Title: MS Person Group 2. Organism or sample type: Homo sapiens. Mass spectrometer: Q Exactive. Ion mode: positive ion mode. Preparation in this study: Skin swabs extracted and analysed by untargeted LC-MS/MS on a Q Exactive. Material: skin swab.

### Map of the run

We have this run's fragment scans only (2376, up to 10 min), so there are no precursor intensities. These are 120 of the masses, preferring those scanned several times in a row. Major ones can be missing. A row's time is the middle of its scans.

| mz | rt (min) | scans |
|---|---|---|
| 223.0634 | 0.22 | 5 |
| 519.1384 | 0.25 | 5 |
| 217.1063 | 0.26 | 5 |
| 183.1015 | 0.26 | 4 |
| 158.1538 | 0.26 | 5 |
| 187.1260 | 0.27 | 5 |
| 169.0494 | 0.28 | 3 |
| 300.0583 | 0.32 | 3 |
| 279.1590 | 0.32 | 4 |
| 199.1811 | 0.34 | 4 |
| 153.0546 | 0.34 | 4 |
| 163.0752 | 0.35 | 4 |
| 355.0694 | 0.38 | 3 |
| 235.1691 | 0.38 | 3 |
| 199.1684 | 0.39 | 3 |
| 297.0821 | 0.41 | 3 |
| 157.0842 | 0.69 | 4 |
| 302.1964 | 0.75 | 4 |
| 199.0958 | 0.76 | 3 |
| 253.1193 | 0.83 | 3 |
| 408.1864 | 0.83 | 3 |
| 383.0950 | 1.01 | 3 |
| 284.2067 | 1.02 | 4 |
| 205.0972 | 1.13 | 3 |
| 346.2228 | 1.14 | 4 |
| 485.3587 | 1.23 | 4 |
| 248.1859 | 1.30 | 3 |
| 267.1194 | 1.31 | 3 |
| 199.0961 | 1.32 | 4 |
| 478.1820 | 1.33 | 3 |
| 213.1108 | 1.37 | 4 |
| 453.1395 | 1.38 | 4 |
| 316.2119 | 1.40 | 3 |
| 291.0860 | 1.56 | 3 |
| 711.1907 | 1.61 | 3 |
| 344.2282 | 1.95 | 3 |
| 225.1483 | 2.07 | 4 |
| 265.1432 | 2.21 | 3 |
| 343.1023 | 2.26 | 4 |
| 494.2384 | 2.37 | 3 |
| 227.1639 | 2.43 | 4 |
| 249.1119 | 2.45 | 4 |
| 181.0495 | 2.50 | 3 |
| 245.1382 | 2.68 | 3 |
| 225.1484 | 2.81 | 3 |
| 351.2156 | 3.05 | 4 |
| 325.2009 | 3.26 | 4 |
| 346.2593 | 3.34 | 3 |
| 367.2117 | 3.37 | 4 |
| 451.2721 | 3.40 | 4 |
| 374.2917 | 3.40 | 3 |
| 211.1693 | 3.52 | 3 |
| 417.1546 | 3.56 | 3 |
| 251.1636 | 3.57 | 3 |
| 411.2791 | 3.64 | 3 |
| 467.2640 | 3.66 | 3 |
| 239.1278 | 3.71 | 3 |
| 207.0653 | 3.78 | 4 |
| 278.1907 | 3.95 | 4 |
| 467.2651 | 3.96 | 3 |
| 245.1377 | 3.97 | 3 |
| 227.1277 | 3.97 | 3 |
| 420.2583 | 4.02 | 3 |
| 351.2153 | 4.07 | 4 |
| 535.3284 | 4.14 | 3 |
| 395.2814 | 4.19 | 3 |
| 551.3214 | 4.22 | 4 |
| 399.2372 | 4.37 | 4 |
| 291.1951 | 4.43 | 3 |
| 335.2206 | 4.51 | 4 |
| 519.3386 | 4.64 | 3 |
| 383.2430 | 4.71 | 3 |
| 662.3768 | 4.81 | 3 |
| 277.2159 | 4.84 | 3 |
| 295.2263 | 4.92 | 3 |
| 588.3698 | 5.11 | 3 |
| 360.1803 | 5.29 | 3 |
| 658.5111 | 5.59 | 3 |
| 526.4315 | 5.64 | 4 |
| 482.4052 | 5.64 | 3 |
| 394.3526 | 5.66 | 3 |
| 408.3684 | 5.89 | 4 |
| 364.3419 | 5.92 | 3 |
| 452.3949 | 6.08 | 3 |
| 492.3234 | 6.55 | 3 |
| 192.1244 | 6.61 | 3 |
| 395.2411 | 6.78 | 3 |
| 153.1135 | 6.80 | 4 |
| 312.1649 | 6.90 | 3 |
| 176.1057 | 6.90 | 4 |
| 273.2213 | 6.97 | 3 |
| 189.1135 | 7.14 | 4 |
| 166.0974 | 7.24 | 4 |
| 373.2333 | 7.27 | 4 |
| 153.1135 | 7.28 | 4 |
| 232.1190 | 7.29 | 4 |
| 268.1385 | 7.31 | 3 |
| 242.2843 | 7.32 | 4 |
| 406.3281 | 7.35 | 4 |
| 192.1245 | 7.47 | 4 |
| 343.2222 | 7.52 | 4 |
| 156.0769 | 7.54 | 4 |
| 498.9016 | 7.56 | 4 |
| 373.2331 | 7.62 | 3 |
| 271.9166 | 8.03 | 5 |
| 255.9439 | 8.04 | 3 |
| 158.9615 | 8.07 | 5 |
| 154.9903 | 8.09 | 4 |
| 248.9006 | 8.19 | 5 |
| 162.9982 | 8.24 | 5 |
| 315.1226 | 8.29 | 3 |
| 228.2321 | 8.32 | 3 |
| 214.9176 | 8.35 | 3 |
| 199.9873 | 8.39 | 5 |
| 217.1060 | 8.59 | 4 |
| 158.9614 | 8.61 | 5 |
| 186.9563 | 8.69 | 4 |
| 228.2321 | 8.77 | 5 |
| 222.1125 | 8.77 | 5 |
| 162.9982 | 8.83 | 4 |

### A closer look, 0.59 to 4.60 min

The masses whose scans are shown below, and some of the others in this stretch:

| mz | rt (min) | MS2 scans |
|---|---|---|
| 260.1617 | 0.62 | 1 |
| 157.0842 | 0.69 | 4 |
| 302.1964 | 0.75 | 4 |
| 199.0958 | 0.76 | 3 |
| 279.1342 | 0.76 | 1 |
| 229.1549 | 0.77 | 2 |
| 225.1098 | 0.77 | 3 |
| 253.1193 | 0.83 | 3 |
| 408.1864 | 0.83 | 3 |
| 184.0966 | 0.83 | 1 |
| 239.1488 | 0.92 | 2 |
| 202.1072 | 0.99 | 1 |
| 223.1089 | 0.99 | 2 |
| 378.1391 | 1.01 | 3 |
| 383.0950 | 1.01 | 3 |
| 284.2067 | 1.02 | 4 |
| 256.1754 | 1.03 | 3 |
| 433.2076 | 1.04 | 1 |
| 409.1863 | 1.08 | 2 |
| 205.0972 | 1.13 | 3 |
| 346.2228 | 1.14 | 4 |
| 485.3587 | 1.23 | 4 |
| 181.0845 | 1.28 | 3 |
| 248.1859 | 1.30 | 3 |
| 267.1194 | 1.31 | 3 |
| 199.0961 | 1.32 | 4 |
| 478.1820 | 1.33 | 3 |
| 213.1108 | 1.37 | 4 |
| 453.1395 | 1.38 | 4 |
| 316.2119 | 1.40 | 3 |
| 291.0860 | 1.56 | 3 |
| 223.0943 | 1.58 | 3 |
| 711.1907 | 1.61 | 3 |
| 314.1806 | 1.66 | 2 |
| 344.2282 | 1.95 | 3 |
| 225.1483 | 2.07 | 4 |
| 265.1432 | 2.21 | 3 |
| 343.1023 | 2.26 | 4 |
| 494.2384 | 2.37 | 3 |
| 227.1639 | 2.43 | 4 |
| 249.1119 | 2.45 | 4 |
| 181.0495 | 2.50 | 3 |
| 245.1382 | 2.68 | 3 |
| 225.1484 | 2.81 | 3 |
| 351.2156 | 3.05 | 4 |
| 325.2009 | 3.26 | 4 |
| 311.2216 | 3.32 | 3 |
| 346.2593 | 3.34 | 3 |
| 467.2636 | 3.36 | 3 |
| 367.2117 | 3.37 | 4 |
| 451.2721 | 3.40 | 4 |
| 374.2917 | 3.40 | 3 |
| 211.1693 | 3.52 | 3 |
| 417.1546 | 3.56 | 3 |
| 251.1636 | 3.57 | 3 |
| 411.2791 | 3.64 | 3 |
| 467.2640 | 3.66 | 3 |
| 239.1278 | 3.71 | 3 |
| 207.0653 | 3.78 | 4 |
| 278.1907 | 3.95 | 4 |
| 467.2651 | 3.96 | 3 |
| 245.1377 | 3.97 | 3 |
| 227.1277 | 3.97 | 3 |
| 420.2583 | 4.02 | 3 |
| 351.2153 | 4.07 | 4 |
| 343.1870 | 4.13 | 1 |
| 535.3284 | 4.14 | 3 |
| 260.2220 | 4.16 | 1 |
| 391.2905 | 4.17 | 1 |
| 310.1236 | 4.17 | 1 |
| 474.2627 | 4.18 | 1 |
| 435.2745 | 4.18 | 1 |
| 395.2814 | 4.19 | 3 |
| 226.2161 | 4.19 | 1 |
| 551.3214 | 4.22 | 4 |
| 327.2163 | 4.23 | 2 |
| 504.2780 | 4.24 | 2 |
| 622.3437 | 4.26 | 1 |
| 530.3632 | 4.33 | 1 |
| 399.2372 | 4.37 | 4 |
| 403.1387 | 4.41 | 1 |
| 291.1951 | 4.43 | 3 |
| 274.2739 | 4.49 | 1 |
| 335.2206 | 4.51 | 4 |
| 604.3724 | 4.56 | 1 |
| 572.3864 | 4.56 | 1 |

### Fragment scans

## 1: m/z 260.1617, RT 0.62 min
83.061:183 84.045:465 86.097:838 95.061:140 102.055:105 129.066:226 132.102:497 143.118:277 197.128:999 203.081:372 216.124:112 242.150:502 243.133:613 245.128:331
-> C11H22N3O4+; most likely C11H21N3O4 as [M+H]+. No structure assigned. Likely class: Carboxylic acids and derivatives.
Annotated peaks: 83.061 C4H7N2+; 84.045 C4H6NO+; 86.097 C5H12N+; 95.061 C5H7N2+; 102.055 C4H8NO2+; 129.066 C5H9N2O2+; 132.102 C6H14NO2+; 143.118 C7H15N2O+; 197.128 C10H17N2O2+; 216.124 C10H18NO4+; 242.150 C11H20N3O3+; 243.133 C11H19N2O4+
Candidates for C11H21N3O4 [M+H]+, with the chance of each: Gln-Leu, CC(C)CC(NC(=O)C(N)CCC(N)=O)C(=O)O (54%); Gln-Ile, CCC(C)C(NC(=O)C(N)CCC(N)=O)C(=O)O (5%); none of these (41%)

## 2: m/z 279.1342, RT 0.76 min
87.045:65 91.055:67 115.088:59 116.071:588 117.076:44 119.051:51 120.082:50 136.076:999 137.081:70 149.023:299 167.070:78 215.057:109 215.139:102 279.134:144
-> Formula C14H18N2O4, ion [M+H]+. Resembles tyrosyl-proline (NC(Cc1ccc(O)cc1)C(=O)N1CCCC1C(=O)O) but not peak for peak; possibly an isomer. Belongs to Organic acids and derivatives / Carboxylic acids and derivatives.
Annotated peaks: 91.055 C7H7+; 116.071 C5H10NO2+; 136.076 C8H10NO+; 149.023 C8H5O3+; 279.134 C14H19N2O4+ precursor

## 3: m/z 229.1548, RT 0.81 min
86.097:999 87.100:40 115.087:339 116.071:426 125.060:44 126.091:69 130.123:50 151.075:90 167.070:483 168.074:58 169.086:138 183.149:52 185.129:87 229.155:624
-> C11H21N2O3+; most likely C11H20N2O3 as [M+H]+. No structure assigned. Likely class: Carboxylic acids and derivatives.
Annotated peaks: 86.097 C5H12N+; 115.087 C5H11N2O+; 116.071 C5H10NO2+; 125.060 C7H9O2+; 126.091 C7H12NO+; 130.123 C7H16NO+; 151.075 C9H11O2+; 169.086 C9H13O3+; 183.149 C10H19N2O+; 185.129 C9H17N2O2+; 229.155 C11H21N2O3+ precursor
Candidates for C11H20N2O3 [M+H]+, with the chance of each: Leucylproline, CC(C)CC(N)C(=O)N1CCCC1C(=O)O (9%); H-Ile-Pro-OH, CCC(C)C(N)C(=O)N1CCCC1C(=O)O (3%); none of these (88%)

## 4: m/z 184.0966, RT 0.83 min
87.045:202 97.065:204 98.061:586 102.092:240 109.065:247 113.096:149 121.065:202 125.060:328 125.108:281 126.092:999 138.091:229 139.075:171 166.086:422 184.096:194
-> Composition C9H14NO3+; not identified further.
Annotated peaks: 87.045 C4H7O2+; 97.065 C6H9O+; 98.061 C5H8NO+; 102.092 C5H12NO+; 109.065 C7H9O+; 113.096 C7H13O+; 121.065 C8H9O+; 125.060 C7H9O2+; 126.092 C7H12NO+; 138.091 C8H12NO+; 139.075 C8H11O2+; 166.086 C9H12NO2+; 184.096 C9H14NO3+ precursor

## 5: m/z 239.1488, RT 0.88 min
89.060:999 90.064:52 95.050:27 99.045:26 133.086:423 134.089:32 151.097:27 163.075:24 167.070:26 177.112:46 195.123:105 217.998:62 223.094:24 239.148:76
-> Composition C10H23O6+; not identified further. Likely class: Organooxygen compounds. May be an in-source fragment.
Annotated peaks: 89.060 C4H9O2+; 133.086 C6H13O3+; 177.112 C8H17O4+; 195.123 C8H19O5+; 239.148 C10H23O6+ precursor

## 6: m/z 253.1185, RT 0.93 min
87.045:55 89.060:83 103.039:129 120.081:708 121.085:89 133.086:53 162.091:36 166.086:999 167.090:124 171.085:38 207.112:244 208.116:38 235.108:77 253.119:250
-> Tentative: Ser-phe (C12H16N2O4, [M+H]+), NC(CO)C(=O)NC(Cc1ccccc1)C(=O)O, or a close isomer. (Organic acids and derivatives > Carboxylic acids and derivatives).
Annotated peaks: 120.081 C8H10N+; 162.091 C10H12NO+; 166.086 C9H12NO2+; 207.112 C11H15N2O2+; 235.108 C12H15N2O3+; 253.119 C12H17N2O4+ precursor

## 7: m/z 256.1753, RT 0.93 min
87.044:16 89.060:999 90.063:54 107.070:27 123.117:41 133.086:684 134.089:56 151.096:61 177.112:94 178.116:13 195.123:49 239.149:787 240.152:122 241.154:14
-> [M+NH4]+ of C10H22O6: pentaethylene glycol, OCCOCCOCCOCCOCCO. Likely class: Organooxygen compounds.
Annotated peaks: 89.060 C4H9O2+ (piece *CCOCCO); 123.117 C9H15+; 133.086 C6H13O3+ (piece *CCOCCOCCO); 151.096 C6H15O4+ (piece *OCCOCCOCCO); 177.112 C8H17O4+ (piece *CCOCCOCCOCCO); 195.123 C8H19O5+ (piece *OCCOCCOCCOCCO); 239.149 C10H23O6+
Candidates for C10H22O6 [M+NH4]+, with the chance of each: pentaethylene glycol, OCCOCCOCCOCCOCCO (91%); none of these (9%)

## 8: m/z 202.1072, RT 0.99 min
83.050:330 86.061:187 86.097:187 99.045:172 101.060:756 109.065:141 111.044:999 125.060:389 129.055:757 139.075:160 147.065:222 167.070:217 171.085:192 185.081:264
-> Composition C9H16NO4+; not identified further.
Annotated peaks: 83.050 C5H7O+; 99.045 C5H7O2+; 101.060 C5H9O2+; 109.065 C7H9O+; 111.044 C6H7O2+; 125.060 C7H9O2+; 129.055 C6H9O3+; 139.075 C8H11O2+; 147.065 C6H11O4+; 167.070 C9H11O3+; 185.081 C9H13O4+

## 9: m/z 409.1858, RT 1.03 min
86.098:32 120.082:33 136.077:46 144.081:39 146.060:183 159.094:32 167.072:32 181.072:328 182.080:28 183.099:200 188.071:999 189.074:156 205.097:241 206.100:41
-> [2M+H]+ of C11H12N2O2. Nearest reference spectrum Tryptophan, NC(Cc1c[nH]c2ccccc12)C(=O)O; the fit is partial, so an isomer is as likely. Belongs to Indoles and derivatives.
Annotated peaks: 144.081 C10H10N+; 146.060 C9H8NO+; 188.071 C11H10NO2+; 205.097 C11H13N2O2+

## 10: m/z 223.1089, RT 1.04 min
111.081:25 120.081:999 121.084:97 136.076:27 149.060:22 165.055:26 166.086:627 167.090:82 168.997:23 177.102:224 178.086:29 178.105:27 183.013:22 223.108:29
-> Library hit: Glycyl-L-phenylalanine; C11H14N2O3; [M+H]+; NCC(=O)NC(Cc1ccccc1)C(=O)O. Regioisomers cannot be ruled out by MS2. Compound class: Organic acids and derivatives > Carboxylic acids and derivatives.
Annotated peaks: 120.081 C8H10N+ phenylalanine immonium; 149.060 C9H9O2+ (piece *C(Cc1ccccc1)C(=O)O); 165.055 C9H9O3+; 166.086 C9H12NO2+ (piece *NC(Cc1ccccc1)C(=O)O); 177.102 C10H13N2O+; 223.108 C11H15N2O3+ precursor

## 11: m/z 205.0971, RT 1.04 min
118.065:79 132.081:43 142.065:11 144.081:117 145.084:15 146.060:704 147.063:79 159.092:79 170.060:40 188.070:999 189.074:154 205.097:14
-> Appears at about the same time as scan 9, and the two masses fit one molecule, C11H12N2O2, as [2M+H]+ there and [M+H]+ here. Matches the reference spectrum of Tryptophan. Formula C11H12N2O2, ion [M+H]+, structure NC(Cc1c[nH]c2ccccc12)C(=O)O. Ambiguous: O=C(O)CNCc1c[nH]c2ccccc12 fits too. Belongs to Organoheterocyclic compounds > Indoles and derivatives.
Annotated peaks: 118.065 C8H8N+; 132.081 C9H10N+; 142.065 C10H8N+; 144.081 C10H10N+; 146.060 C9H8NO+; 159.092 C10H11N2+; 170.060 C11H8NO+; 188.070 C11H10NO2+; 205.097 C11H13N2O2+ precursor

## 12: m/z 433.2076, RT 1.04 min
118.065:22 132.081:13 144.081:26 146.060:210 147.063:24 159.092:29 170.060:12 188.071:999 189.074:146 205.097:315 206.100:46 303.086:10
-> C21H29N4O6+; most likely C21H28N4O6 as [M+H]+. No structure assigned.
Annotated peaks: 146.060 C9H8NO+; 188.071 C11H10NO2+; 205.097 C11H13N2O2+

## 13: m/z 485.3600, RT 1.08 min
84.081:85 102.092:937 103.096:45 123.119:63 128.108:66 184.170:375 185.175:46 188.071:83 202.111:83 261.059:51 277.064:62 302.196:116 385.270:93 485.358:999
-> C26H49N2O6+; most likely C26H48N2O6 as [M+H]+. No structure assigned.
Annotated peaks: 84.081 C5H10N+; 102.092 C5H12NO+; 184.170 C11H22NO+; 188.071 C11H10NO2+; 302.196 C15H28NO5+; 385.270 C20H37N2O5+; 485.358 C26H49N2O6+ precursor
Candidates for C26H48N2O6 [M+H]+, with the chance of each: CC1(C)CC(OC(=O)CCC(=O)OC2CC(C)(C)N(CCO)C(C)(C)C2)CC(C)(C)N1CCO (49%); CCON1C(C)(C)CC(OC(=O)CCC(=O)OC2CC(C)(C)N(OCC)C(C)(C)C2)CC1(C)C (5%); none of these (46%)

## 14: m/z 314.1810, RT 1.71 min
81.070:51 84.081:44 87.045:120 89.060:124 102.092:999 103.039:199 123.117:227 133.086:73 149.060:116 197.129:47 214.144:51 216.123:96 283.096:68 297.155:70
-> Composition C12H28NO8+; not identified further.
Annotated peaks: 81.070 C6H9+; 87.045 C4H7O2+; 89.060 C4H9O2+; 103.039 C4H7O3+; 123.117 C9H15+; 133.086 C6H13O3+; 149.060 C9H9O2+; 214.144 C11H20NO3+; 216.123 C10H18NO4+; 297.155 C12H25O8+

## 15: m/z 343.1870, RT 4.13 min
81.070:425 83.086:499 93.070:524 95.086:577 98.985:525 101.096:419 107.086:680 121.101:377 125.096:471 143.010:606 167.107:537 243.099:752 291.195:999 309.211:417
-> Low-mass fragments fit 121.101 C9H13+, 107.086 C8H11+, 101.096 C6H13O+, 95.086 C7H11+, 93.070 C7H9+, 83.086 C6H11+, 81.070 C6H9+.

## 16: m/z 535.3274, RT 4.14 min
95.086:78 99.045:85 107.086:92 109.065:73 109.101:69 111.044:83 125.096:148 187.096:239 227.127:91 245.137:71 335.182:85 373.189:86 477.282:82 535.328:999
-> Low-mass fragments fit 111.044 C6H7O2+, 109.101 C8H13+, 109.065 C7H9O+, 107.086 C8H11+, 99.045 C5H7O2+, 95.086 C7H11+.

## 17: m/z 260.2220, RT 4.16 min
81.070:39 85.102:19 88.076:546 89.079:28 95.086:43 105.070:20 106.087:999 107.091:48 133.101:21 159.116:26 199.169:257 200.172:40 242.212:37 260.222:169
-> Likely N,N-bis(2-hydroxyethyl)decanamide, CCCCCCCCCC(=O)N(CCO)CCO (C14H29NO3, [M+H]+). Likely class: Fatty Acyls.
Annotated peaks: 88.076 C4H10NO+; 95.086 C7H11+; 106.087 C4H12NO2+ (piece *N(CCO)CCO); 199.169 C12H23O2+; 260.222 C14H30NO3+ precursor
Candidates for C14H29NO3 [M+H]+, with the chance of each: N,N-bis(2-hydroxyethyl)decanamide, CCCCCCCCCC(=O)N(CCO)CCO (77%); none of these (23%)

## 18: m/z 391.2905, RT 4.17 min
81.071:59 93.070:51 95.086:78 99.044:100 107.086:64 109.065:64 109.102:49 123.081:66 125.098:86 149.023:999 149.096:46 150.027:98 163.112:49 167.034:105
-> Low-mass fragments fit 109.065 C7H9O+, 107.086 C8H11+, 99.044 C5H7O2+, 95.086 C7H11+, 93.070 C7H9+, 81.071 C6H9+.

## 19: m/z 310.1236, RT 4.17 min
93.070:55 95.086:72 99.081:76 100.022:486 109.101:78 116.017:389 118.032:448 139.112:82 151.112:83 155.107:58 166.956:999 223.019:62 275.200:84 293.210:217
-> Low-mass fragments fit 151.112 C10H15O+, 139.112 C9H15O+, 109.101 C8H13+, 99.081 C6H11O+, 95.086 C7H11+, 93.070 C7H9+.

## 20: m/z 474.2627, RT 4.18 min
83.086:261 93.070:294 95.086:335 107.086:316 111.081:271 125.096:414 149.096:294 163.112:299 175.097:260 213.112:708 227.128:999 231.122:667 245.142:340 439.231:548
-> Low-mass fragments fit 149.096 C10H13O+, 111.081 C7H11O+, 107.086 C8H11+, 95.086 C7H11+, 93.070 C7H9+, 83.086 C6H11+. Tentative formulas, best first: C22H40N3O6S+ 0.13.

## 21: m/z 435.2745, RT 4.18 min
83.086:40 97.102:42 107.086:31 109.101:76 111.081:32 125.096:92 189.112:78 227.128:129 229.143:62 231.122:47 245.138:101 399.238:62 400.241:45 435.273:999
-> Tentative formulas, best first: C25H39O6+ 0.88. Under C25H39O6+: assigned product ions: 245.138 C12H21O5+, 231.122 C11H19O5+, 229.143 C12H21O4+, 227.128 C12H19O4+, 189.112 C9H17O4+, 111.081 C7H11O+, 109.101 C8H13+, 107.086 C8H11+, 97.102 C7H13+, 83.086 C6H11+.

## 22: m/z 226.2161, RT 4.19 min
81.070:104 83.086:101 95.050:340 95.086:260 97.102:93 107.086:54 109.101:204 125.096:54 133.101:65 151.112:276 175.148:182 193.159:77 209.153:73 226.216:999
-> Best ion formula, uncertain: C14H28NO+. This spectrum alone may not be enough to confirm it.
Annotated peaks: 81.070 C6H9+; 83.086 C6H11+; 95.050 C6H7O+; 95.086 C7H11+; 97.102 C7H13+; 107.086 C8H11+; 109.101 C8H13+; 226.216 C14H28NO+ precursor

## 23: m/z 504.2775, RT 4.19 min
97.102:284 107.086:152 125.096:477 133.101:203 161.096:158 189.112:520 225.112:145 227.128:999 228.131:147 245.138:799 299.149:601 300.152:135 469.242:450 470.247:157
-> Losses from the precursor: H2O + NH3 to 469.242. Low-mass fragments fit 133.101 C10H13+, 107.086 C8H11+, 97.102 C7H13+.

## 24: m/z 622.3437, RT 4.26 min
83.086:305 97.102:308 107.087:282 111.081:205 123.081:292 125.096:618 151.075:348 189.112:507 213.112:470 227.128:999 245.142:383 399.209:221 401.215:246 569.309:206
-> Low-mass fragments fit 111.081 C7H11O+, 97.102 C7H13+, 83.086 C6H11+.

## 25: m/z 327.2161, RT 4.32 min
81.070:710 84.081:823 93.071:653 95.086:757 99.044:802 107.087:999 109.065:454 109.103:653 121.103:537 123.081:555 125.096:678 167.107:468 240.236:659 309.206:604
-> Losses from the precursor: H2O to 309.206. Low-mass fragments fit 109.065 C7H9O+, 99.044 C5H7O2+, 95.086 C7H11+, 84.081 C5H10N+, 81.070 C6H9+.

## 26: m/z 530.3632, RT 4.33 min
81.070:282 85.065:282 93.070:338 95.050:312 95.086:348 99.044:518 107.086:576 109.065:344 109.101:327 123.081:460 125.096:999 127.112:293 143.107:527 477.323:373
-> Tentative formulas, best first: C35H48NO3+ 0.73. Under C35H48NO3+: assigned ions: 143.107 C8H15O2+, 127.112 C8H15O+, 109.101 C8H13+, 109.065 C7H9O+, 107.086 C8H11+, 99.044 C5H7O2+, 95.086 C7H11+, 95.050 C6H7O+, 93.070 C7H9+, 85.065 C5H9O+, 81.070 C6H9+.

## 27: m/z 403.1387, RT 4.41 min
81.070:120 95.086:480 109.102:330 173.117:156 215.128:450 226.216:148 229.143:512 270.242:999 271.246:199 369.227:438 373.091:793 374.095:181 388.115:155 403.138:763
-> C21H23O8+; most likely C21H22O8 as [M+H]+. No structure assigned.

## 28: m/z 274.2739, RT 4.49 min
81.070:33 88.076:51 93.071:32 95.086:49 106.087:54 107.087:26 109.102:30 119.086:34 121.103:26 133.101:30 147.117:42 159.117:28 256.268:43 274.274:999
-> Composition C16H36NO2+; not identified further.

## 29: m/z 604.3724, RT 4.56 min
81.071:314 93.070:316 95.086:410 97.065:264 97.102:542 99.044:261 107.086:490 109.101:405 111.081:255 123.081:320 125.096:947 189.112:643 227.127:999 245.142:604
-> Best ion formula, uncertain: C30H54NO11+. Another ion of the same compound would help confirm this.
Annotated peaks: 81.071 C6H9+; 93.070 C7H9+; 95.086 C7H11+; 97.065 C6H9O+; 97.102 C7H13+; 99.044 C5H7O2+; 107.086 C8H11+; 109.101 C8H13+; 111.081 C7H11O+; 189.112 C9H17O4+; 227.127 C12H19O4+; 245.142 C15H19NO2+•

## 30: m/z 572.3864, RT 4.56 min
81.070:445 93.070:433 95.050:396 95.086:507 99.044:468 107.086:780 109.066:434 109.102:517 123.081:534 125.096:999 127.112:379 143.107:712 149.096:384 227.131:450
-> Low-mass fragments fit 143.107 C8H15O2+, 127.112 C8H15O+, 109.102 C8H13+, 107.086 C8H11+, 99.044 C5H7O2+, 95.086 C7H11+, 95.050 C6H7O+, 93.070 C7H9+, 81.070 C6H9+.

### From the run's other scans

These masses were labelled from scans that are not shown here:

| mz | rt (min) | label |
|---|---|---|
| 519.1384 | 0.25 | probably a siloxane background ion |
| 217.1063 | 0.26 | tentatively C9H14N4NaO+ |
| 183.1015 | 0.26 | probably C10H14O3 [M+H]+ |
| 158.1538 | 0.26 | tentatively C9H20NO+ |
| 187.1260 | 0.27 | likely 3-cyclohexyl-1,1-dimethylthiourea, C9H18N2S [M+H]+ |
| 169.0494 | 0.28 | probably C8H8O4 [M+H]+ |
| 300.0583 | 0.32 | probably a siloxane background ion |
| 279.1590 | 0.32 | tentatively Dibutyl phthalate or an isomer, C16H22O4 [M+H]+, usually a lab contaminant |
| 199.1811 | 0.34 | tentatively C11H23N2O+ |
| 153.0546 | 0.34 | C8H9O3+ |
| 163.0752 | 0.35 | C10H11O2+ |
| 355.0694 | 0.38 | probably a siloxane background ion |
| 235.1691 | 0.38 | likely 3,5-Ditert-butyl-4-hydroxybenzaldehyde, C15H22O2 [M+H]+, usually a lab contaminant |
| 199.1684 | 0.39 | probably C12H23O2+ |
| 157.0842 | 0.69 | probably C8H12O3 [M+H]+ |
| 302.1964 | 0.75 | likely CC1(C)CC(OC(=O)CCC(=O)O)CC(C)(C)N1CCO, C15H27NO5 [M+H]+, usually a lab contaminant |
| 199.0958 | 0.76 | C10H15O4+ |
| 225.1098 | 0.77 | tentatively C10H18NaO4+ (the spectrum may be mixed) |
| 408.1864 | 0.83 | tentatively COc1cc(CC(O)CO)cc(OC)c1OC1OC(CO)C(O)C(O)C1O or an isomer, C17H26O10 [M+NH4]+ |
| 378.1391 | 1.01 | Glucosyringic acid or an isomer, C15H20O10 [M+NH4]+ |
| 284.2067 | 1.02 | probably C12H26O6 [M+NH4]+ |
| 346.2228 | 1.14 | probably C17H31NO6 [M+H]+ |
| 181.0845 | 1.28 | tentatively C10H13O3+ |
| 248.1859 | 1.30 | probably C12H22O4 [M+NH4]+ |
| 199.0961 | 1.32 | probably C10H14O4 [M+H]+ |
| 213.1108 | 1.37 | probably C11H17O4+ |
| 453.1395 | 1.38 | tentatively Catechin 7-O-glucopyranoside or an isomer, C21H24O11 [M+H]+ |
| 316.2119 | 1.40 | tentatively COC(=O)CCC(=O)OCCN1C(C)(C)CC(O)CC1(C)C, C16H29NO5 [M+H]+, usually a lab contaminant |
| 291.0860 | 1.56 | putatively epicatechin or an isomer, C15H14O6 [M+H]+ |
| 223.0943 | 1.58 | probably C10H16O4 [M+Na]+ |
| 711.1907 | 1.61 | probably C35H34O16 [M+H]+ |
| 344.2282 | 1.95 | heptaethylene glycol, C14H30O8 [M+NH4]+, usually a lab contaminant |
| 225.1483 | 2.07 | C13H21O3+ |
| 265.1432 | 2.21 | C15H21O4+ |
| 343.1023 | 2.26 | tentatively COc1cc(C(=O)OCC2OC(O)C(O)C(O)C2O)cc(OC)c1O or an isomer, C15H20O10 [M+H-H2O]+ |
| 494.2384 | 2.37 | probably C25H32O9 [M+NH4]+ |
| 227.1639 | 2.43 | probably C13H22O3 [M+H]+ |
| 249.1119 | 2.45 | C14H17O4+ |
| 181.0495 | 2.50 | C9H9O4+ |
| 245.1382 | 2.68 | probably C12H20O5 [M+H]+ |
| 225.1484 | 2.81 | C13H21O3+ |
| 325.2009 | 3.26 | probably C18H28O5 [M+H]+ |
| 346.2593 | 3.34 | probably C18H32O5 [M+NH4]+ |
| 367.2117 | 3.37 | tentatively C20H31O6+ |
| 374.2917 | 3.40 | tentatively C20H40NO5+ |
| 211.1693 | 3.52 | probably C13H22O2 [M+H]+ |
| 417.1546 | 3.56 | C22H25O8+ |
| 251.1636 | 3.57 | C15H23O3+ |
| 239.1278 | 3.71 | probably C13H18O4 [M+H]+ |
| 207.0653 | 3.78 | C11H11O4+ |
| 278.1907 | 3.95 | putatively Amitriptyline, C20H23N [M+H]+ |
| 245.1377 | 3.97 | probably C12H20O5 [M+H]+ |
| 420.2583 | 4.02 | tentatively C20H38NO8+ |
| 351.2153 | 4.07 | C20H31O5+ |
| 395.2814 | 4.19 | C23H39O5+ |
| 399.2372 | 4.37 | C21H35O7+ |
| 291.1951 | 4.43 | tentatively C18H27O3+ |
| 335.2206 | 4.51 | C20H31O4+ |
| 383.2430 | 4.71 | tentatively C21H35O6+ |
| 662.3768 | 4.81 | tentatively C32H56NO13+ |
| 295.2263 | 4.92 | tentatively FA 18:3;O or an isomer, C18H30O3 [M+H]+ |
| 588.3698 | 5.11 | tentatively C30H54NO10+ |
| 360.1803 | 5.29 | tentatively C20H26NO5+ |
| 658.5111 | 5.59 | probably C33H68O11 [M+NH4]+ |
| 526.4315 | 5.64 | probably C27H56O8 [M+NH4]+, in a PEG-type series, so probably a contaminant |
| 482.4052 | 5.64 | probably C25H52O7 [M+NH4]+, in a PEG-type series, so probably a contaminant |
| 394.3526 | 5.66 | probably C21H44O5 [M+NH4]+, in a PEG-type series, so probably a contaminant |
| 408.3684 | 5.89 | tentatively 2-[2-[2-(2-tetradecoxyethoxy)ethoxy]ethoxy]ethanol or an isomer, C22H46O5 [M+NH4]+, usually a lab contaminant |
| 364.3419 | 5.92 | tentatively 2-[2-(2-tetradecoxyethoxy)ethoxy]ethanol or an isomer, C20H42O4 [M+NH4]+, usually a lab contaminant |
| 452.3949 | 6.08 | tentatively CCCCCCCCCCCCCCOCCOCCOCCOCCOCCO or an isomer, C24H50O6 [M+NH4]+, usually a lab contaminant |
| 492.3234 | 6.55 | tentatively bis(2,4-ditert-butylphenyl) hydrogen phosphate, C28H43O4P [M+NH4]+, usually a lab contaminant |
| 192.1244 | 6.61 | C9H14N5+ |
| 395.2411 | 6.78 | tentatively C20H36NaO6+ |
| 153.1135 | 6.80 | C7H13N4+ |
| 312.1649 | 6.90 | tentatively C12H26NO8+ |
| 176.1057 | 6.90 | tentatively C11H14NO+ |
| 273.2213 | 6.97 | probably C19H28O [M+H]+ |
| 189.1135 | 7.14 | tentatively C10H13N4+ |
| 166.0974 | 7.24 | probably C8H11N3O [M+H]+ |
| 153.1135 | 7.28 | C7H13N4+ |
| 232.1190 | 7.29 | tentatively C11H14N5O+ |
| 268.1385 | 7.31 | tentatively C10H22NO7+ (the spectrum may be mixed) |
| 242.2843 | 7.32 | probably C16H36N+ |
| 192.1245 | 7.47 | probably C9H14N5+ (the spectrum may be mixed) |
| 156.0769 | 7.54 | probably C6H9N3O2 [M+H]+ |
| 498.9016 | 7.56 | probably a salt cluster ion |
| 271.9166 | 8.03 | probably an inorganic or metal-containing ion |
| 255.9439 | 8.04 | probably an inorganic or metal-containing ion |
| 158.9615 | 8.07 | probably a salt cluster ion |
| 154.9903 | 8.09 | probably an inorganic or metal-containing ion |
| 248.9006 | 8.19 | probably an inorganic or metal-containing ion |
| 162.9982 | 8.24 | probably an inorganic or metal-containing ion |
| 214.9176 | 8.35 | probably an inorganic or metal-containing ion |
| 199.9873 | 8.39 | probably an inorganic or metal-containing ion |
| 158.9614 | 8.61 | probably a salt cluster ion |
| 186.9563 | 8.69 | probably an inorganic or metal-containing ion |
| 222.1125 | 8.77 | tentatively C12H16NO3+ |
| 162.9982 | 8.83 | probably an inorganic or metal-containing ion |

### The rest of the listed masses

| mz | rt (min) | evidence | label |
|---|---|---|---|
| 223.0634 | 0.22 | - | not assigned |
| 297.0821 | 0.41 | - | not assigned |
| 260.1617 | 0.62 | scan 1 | probably C11H21N3O4 [M+H]+ |
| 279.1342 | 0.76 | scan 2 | tentatively tyrosyl-proline or an isomer, C14H18N2O4 [M+H]+ |
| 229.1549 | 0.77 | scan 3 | probably C11H20N2O3 [M+H]+ |
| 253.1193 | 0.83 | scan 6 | tentatively Ser-phe or an isomer, C12H16N2O4 [M+H]+ |
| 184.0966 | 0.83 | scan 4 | C9H14NO3+ |
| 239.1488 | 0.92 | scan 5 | C10H23O6+ |
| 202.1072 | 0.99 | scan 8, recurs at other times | C9H16NO4+ (perhaps background, or a peak's tail) |
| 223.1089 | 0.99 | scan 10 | putatively Glycyl-L-phenylalanine, C11H14N2O3 [M+H]+ |
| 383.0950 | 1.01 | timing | probably [M+Na]+ of the molecule that gives 378.1391 (Glucosyringic acid or an isomer) |
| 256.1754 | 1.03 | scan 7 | pentaethylene glycol, C10H22O6 [M+NH4]+, usually a lab contaminant |
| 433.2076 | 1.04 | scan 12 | probably C21H28N4O6 [M+H]+ |
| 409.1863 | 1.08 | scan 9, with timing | probably [2M+H]+ of the molecule that gives 205.0972 (putatively Tryptophan or an isomer) |
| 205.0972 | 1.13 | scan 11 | putatively Tryptophan or an isomer, C11H12N2O2 [M+H]+ |
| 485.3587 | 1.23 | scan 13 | probably C26H48N2O6 [M+H]+ |
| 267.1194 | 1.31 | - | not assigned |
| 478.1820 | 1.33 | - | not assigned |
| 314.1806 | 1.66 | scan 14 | C12H28NO8+ |
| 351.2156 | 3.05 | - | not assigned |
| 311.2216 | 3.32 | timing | probably [M+H-H2O]+ of the molecule that gives 346.2593 (C18H32O5) |
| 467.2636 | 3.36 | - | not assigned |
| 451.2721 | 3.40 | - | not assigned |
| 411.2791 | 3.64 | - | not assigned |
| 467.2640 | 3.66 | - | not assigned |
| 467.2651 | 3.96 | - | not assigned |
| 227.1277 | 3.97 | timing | probably [M+H-H2O]+ of the molecule that gives 245.1377 (C12H20O5) |
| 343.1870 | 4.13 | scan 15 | not assigned |
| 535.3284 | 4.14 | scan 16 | not assigned |
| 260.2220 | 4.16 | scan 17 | likely N,N-bis(2-hydroxyethyl)decanamide, C14H29NO3 [M+H]+, usually a lab contaminant |
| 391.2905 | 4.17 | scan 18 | not assigned |
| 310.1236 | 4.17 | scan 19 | not assigned |
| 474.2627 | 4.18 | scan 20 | not assigned |
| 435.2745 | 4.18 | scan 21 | not assigned |
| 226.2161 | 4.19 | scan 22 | tentatively C14H28NO+ |
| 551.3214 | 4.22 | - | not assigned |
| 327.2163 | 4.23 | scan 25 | not assigned |
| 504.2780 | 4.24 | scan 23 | not assigned |
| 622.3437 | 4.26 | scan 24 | not assigned |
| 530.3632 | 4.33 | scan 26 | not assigned |
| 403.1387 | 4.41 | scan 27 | probably C21H22O8 [M+H]+ |
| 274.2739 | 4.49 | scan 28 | probably C16H36NO2+ |
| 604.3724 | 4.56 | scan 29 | tentatively C30H54NO11+ |
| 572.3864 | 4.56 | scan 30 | not assigned |
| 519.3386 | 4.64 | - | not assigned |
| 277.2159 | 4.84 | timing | probably [M+H-H2O]+ of the molecule that gives 295.2263 (tentatively FA 18:3;O or an isomer) |
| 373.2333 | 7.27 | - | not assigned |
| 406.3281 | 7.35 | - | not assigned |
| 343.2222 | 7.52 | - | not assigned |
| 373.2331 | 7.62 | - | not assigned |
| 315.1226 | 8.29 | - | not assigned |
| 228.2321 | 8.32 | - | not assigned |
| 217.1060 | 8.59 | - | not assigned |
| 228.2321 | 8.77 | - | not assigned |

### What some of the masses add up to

- At 1.01 min, 2 masses probably come from one molecule, Glucosyringic acid or an isomer (C15H20O10): 378.1391 [M+NH4]+ and 383.0950 [M+Na]+.
- At 1.13 min, 2 masses probably come from one molecule, putatively Tryptophan or an isomer (C11H12N2O2): 205.0972 [M+H]+ and 409.1863 [2M+H]+.
- At 3.34 min, 2 masses probably come from one molecule, C18H32O5: 346.2593 [M+NH4]+ and 311.2216 [M+H-H2O]+.
- At 3.97 min, 2 masses probably come from one molecule, C12H20O5: 245.1377 [M+H]+ and 227.1277 [M+H-H2O]+.
- At 4.92 min, 2 masses probably come from one molecule, tentatively FA 18:3;O or an isomer (C18H30O3): 295.2263 [M+H]+ and 277.2159 [M+H-H2O]+.